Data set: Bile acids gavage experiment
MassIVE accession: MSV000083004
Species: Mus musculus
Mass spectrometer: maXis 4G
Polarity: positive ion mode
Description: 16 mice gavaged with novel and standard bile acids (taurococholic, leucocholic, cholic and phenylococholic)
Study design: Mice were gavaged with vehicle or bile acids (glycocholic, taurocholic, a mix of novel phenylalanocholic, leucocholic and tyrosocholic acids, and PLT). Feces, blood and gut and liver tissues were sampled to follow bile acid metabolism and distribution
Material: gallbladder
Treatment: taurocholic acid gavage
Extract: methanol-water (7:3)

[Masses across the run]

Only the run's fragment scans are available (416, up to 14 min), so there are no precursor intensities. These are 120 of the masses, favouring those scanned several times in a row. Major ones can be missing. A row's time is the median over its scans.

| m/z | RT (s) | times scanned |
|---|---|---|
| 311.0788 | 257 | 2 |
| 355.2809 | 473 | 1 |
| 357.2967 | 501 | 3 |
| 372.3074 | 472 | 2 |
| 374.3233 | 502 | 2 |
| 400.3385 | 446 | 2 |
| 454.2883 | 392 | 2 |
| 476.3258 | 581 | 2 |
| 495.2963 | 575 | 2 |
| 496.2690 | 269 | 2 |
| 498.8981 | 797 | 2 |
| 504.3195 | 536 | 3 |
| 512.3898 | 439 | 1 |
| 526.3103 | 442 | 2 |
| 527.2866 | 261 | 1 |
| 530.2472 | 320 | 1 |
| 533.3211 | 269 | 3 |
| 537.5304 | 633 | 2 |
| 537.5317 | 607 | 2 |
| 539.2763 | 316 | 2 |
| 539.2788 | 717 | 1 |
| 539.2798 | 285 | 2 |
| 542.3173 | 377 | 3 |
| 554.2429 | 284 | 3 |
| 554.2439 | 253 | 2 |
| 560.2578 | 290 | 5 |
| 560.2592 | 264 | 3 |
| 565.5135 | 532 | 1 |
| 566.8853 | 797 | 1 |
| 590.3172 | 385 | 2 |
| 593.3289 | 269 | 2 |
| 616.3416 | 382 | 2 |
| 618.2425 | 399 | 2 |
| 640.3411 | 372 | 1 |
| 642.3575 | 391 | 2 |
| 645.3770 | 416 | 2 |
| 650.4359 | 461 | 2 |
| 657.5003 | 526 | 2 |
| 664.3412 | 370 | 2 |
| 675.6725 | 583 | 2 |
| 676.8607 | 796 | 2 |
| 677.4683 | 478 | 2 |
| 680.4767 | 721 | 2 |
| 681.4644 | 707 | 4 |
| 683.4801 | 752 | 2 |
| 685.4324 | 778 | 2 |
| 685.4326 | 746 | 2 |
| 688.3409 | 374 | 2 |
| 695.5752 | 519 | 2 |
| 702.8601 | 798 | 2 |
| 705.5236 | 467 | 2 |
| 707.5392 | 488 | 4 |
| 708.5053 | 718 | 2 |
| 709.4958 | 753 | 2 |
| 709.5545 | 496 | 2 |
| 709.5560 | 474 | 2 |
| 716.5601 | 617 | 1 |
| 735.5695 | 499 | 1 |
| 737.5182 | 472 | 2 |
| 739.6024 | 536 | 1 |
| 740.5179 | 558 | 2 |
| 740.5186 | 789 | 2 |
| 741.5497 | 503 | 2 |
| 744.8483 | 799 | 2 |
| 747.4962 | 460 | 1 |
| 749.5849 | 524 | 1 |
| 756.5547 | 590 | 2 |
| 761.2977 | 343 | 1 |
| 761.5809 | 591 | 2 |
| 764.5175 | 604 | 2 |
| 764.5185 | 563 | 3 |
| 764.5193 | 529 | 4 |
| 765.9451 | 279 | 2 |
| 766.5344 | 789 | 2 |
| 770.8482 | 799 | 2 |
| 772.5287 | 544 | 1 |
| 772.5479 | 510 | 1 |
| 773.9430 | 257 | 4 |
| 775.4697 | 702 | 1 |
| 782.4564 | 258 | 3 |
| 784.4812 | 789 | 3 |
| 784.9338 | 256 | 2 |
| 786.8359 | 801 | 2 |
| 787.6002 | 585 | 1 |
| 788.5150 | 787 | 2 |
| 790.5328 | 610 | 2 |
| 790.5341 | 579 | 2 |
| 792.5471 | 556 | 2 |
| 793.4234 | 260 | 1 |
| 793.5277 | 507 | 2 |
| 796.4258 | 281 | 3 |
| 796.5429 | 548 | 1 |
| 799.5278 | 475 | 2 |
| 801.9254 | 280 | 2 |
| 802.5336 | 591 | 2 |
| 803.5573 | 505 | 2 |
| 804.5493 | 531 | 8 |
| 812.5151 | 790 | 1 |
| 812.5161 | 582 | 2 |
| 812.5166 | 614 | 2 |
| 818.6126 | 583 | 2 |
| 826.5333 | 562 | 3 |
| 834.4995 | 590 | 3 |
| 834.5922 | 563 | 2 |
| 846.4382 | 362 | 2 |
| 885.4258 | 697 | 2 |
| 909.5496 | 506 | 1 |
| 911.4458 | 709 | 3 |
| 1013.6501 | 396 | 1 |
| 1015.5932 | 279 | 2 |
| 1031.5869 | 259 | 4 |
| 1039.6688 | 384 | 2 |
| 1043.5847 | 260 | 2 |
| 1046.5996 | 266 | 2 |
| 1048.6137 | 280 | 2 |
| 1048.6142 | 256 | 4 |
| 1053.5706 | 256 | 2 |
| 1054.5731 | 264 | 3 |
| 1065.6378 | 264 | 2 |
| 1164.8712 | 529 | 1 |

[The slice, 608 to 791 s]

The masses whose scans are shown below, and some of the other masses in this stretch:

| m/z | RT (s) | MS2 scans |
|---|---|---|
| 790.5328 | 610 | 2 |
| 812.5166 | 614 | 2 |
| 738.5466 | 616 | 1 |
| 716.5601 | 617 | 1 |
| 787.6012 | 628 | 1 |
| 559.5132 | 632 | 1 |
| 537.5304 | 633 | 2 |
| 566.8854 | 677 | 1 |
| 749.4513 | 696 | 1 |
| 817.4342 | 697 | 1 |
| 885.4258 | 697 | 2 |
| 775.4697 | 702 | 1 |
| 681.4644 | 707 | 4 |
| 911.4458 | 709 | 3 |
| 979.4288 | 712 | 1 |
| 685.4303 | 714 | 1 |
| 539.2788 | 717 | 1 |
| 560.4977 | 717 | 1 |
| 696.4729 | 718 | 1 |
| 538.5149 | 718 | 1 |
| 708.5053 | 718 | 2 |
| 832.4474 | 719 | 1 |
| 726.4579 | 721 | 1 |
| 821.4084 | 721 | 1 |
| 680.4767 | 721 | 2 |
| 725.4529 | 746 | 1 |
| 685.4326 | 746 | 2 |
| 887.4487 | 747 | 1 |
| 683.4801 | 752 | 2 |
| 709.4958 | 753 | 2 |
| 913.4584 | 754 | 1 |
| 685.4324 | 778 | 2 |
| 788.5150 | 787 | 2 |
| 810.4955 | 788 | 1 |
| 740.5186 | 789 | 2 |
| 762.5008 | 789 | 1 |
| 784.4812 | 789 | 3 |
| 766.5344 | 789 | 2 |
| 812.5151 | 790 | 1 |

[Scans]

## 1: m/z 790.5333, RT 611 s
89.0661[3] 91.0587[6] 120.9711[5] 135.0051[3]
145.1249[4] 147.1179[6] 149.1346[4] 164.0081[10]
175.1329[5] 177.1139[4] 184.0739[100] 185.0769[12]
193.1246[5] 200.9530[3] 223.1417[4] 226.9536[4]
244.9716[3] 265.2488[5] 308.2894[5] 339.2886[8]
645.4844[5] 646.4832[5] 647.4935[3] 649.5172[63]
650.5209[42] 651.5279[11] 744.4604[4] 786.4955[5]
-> Ion formula C45H77NO8P+; adduct and structure open. (p = 1.00). Likely class: Glycerophospholipids.
Peak formulas, by exact mass:
339.2886 C21H39O3+
184.0739 C5H15NO4P+
175.1329 C9H19O3+
147.1179 C11H15+

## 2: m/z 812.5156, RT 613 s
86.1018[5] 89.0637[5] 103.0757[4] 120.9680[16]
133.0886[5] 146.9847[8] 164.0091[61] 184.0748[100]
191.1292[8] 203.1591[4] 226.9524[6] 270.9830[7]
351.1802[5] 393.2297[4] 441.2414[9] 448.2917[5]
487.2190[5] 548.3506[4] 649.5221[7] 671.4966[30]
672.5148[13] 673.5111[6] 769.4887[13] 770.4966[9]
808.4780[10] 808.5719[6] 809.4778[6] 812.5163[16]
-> Tentative composition C47H75NO8P+. This scan alone may not settle the call. (p = 0.75).
Peak formulas, by exact mass:
812.5163 C47H75NO8P+ (precursor)
769.4887 C45H70O8P+
649.5221 C43H69O4+
548.3506 C31H51NO5P+
191.1292 C9H19O4+
146.9847 C4H4O4P+
120.9680 C2H2O4P+
103.0757 C5H11O2+

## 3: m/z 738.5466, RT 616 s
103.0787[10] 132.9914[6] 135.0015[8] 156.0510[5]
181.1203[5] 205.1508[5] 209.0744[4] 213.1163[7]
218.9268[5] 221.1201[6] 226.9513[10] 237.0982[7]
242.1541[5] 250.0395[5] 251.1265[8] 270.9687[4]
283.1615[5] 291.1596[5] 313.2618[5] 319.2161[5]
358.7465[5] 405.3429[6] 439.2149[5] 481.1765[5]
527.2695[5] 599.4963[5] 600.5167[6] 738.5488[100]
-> Tentative composition C40H77NNaO9+. Another ion of the same compound would help confirm this. (p = 0.87).
Peak formulas, by exact mass:
738.5488 C40H77NNaO9+ (precursor)
600.5167 C35H70NO6+
237.0982 C9H17O7+
181.1203 C9H18NaO2+
156.0510 C3H10NO6+

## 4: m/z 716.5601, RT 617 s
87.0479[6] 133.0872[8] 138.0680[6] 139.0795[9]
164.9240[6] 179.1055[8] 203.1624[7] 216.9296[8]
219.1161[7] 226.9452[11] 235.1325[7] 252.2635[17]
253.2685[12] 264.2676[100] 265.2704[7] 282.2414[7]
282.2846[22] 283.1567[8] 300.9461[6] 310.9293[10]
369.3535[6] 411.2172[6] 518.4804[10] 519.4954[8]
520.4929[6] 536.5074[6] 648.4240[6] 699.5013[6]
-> Probably HexCer 34:1;O3, C40H77NO9, as [M+H]+. (p = 0.76).
Peak formulas, by exact mass:
536.5074 C34H66NO3+
520.4929 C37H62N+
519.4954 C38H63+
518.4804 C30H64NO5+
369.3535 C27H45+
282.2414 C17H32NO2+
264.2676 C18H34N+
235.1325 C14H19O3+
219.1161 C17H15+
179.1055 C11H15O2+

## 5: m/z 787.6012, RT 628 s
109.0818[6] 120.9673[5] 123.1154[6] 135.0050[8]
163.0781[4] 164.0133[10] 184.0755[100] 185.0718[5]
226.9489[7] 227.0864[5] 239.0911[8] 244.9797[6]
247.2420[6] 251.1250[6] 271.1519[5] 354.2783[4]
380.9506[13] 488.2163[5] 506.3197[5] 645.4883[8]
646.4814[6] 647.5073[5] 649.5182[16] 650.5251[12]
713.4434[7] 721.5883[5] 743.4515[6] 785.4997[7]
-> Tentative composition C44H85NO8P+. The selected precursor is its M+1 isotope peak. (p = 0.60)

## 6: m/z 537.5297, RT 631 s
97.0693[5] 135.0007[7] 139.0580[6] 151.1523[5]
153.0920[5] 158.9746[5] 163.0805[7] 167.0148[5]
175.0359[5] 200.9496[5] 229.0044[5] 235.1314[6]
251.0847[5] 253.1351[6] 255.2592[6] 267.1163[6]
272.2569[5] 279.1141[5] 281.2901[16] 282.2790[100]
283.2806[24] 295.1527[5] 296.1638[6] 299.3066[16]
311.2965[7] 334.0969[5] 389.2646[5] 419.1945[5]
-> Tentative composition C34H69N2O2+. This scan alone may not settle the call. (p = 0.74).
Peak formulas, by exact mass:
311.2965 C20H39O2+
299.3066 C18H39N2O+
282.2790 C18H36NO+
272.2569 C16H34NO2+
153.0920 C9H13O2+
Structure candidates for C34H68N2O2 [M+H]+, most likely first:
0.24 N-[2-(hexadecanoylamino)ethyl]hexadecanamide, CCCCCCCCCCCCCCCC(=O)NCCNC(=O)CCCCCCCCCCCCCCC
0.76 other

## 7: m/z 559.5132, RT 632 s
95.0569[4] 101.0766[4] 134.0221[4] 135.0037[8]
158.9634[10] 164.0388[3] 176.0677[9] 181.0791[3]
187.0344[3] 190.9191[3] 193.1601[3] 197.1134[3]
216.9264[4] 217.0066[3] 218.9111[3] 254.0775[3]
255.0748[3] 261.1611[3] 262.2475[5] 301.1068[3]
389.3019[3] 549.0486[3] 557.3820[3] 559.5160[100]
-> Tentative composition C34H68N2NaO2+. Another ion of the same compound would help confirm this.

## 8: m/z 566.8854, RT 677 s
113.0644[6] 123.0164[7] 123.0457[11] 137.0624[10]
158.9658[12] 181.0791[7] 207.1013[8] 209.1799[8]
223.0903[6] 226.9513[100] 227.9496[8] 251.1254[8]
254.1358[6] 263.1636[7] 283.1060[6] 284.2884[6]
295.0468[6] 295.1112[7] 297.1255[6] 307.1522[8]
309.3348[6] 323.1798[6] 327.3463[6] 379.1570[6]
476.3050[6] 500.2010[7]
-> Reads as salt cluster ion. This scan alone may not settle the call. (p = 0.77)

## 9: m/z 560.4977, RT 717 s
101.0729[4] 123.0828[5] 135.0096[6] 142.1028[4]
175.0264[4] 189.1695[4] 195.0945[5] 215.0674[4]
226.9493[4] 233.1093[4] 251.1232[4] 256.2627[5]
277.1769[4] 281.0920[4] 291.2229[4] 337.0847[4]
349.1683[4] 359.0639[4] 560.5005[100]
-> Ion formula C34H67NNaO3+; adduct and structure open. Another ion of the same compound would help confirm this.

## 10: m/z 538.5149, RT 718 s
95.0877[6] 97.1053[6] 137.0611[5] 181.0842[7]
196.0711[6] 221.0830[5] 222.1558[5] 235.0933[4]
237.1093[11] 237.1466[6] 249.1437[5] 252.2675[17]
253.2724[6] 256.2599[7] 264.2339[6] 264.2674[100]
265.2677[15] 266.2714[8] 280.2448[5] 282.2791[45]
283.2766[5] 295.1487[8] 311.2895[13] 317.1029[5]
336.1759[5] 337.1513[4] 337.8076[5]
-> ceramide; Cer 18:1;O2/16:0; C34H67NO3; [M+H]+.
Peak formulas, by exact mass:
282.2791 C18H36NO+
264.2674 C18H34N+
264.2339 C17H30NO+
252.2675 C17H34N+
137.0611 C8H9O2+

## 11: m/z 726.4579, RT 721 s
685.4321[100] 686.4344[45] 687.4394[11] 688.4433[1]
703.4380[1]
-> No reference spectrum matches. Tentative formulas, best first: C35H68NO14+ 0.10.

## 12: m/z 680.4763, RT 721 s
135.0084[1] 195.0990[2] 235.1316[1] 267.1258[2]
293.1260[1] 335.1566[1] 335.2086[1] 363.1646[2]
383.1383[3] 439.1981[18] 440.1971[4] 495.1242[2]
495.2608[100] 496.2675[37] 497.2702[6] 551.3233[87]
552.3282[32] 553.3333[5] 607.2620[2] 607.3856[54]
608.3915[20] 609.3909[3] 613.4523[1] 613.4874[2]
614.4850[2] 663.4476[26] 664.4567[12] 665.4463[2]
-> Tentative composition C42H67NO4P+.

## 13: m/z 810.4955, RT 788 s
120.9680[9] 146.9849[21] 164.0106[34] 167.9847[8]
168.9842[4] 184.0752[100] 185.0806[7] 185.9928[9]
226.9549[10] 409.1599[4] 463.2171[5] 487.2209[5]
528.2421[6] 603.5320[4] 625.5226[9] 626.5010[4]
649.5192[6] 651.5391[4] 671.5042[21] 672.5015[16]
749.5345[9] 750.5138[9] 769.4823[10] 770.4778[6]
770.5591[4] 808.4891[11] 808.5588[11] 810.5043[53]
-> Tentative composition C45H74NNaO8P+. Another ion of the same compound would help confirm this. (p = 0.54).
Peak formulas, by exact mass:
810.5043 C45H74NNaO8P+ (precursor)
750.5138 C42H73NO8P+
185.9928 C4H6NNaO4P+
146.9849 C4H4O4P+
120.9680 C2H2O4P+

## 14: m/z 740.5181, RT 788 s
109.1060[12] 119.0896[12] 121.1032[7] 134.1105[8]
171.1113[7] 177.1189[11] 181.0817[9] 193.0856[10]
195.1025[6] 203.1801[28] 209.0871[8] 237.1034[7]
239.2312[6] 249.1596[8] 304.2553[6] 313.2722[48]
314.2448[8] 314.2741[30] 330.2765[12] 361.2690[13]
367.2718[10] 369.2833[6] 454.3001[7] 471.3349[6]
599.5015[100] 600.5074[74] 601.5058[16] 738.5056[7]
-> Level 3: PE 36:4 | C41H74NO8P | [M+H]+.
Peak formulas, by exact mass:
600.5074 C35H71NO4P+
599.5015 C39H67O4+
313.2722 C19H37O3+
249.1596 C12H26O3P+
203.1801 C15H23+
195.1025 C11H15O3+
193.0856 C11H13O3+

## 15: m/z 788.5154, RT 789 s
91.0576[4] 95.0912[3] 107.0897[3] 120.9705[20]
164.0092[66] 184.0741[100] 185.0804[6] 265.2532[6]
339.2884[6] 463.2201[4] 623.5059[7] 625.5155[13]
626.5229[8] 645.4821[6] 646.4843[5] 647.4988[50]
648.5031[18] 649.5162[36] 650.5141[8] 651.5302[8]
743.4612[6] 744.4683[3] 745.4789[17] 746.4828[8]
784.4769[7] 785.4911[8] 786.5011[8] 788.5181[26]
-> Tentative composition C43H76NNaO8P+. (p = 0.59).
Peak formulas, by exact mass:
788.5181 C43H76NNaO8P+ (precursor)
745.4789 C41H71NaO8P+
743.4612 C41H69NaO8P+
463.2201 C23H37NaO6P+
265.2532 C18H33O+
164.0092 C2H8NNaO4P+

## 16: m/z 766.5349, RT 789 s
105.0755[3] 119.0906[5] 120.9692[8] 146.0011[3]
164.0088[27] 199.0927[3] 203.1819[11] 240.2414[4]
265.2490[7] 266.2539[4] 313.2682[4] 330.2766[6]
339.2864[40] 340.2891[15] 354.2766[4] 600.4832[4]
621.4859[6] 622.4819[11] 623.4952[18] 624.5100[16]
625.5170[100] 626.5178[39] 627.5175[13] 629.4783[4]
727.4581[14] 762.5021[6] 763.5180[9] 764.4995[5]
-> PE 38:5, C43H76NO8P, [M+H]+; phosphatidylethanolamine by its class-specific fragments.
Peak formulas, by exact mass:
624.5100 C37H71NO4P+
120.9692 C2H2O4P+

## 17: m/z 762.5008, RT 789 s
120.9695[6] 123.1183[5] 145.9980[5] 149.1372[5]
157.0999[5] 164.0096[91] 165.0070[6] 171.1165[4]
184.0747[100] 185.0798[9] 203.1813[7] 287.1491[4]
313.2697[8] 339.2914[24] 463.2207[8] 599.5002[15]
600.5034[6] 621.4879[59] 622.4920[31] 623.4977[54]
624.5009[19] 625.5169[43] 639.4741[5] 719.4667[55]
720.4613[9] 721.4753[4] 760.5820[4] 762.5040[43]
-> Appears at about the same time as scan 14, and together they fit one molecule, C41H74NO8P, as [M+H]+ there and [M+Na]+ here. So this ion is probably C41H74NNaO8P+.
Peak formulas, by exact mass:
762.5040 C41H74NNaO8P+ (precursor)
720.4613 C38H68NNaO8P+
719.4667 C39H69NaO8P+
625.5169 C39H70NaO4+
463.2207 C23H37NaO6P+
339.2914 C21H39O3+
203.1813 C15H23+
171.1165 C13H15+
145.9980 C2H6NNaO3P+
123.1183 C9H15+
120.9695 C2H2O4P+

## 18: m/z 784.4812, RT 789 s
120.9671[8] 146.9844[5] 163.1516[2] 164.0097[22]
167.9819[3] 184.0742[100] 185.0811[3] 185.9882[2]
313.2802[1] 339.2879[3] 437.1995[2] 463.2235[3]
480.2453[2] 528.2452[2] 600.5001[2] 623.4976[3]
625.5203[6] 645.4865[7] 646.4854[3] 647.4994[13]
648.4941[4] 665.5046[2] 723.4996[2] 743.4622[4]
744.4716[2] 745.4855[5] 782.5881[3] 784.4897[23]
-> Comes out with scan 14, and the two masses fit one molecule, C41H74NO8P, as [M+H]+ there and [M+2Na-H]+ here. Going by this scan only: Tentative composition C43H72NNaO8P+. Another ion of the same compound would help confirm this. (p = 0.66).
Peak formulas, by exact mass:
784.4897 C43H72NNaO8P+ (precursor)
146.9844 C4H4O4P+

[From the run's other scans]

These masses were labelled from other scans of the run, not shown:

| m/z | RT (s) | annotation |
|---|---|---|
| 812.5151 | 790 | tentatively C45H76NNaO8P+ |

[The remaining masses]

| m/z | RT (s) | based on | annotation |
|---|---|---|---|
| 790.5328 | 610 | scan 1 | C45H77NO8P+ |
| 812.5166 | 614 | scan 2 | tentatively C47H75NO8P+ |
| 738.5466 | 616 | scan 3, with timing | probably [M+Na]+ of the molecule that gives 716.5601 (likely HexCer 34:1;O3) |
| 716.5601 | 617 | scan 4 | likely HexCer 34:1;O3, C40H77NO9 [M+H]+ |
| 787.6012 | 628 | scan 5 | perhaps an isotope peak of C44H85NO8P+ |
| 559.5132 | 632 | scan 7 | tentatively C34H68N2NaO2+ |
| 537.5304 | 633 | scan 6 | tentatively C34H69N2O2+ |
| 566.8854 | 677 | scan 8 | probably a salt cluster ion |
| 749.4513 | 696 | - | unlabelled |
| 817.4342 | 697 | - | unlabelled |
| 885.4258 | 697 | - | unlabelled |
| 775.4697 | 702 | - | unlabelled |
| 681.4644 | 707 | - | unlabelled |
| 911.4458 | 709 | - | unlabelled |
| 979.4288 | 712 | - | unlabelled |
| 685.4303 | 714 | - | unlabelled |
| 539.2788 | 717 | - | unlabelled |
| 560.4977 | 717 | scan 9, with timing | probably [M+Na]+ of the molecule that gives 538.5149 (Cer 18:1;O2/16:0) |
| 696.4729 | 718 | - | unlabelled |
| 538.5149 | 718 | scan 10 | Cer 18:1;O2/16:0, C34H67NO3 [M+H]+ |
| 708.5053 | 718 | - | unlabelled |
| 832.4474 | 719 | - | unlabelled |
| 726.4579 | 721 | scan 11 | unlabelled |
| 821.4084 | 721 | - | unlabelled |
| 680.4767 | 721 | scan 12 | tentatively C42H67NO4P+ |
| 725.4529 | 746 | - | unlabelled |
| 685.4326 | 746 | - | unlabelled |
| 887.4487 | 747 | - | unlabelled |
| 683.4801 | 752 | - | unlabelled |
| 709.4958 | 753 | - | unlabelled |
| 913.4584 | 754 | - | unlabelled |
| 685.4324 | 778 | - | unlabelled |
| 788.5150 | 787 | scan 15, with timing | probably [M+Na]+ of the molecule that gives 766.5344 (PE 38:5) |
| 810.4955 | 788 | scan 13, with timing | tentatively C45H74NNaO8P+, though it may just be [M+2Na-H]+ of the molecule that gives 766.5344 (PE 38:5) |
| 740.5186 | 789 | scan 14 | PE 36:4, C41H74NO8P [M+H]+ |
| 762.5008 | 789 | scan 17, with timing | probably [M+Na]+ of the molecule that gives 740.5186 (PE 36:4) |
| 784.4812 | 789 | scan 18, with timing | tentatively C43H72NNaO8P+, though it may just be [M+2Na-H]+ of the molecule that gives 740.5186 (PE 36:4) |
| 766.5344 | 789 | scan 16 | PE 38:5, C43H76NO8P [M+H]+ |

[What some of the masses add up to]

- At 617 s, 2 masses probably come from one molecule, likely HexCer 34:1;O3 (C40H77NO9): 716.5601 [M+H]+ and 738.5466 [M+Na]+.
- At 718 s, 2 masses probably come from one molecule, Cer 18:1;O2/16:0 (C34H67NO3): 538.5149 [M+H]+ and 560.4977 [M+Na]+.
- At 789 s, 2 masses probably come from one molecule, PE 36:4 (C41H74NO8P): 740.5186 [M+H]+ and 762.5008 [M+Na]+.
- At 789 s, 2 masses probably come from one molecule, PE 38:5 (C43H76NO8P): 766.5344 [M+H]+ and 788.5150 [M+Na]+.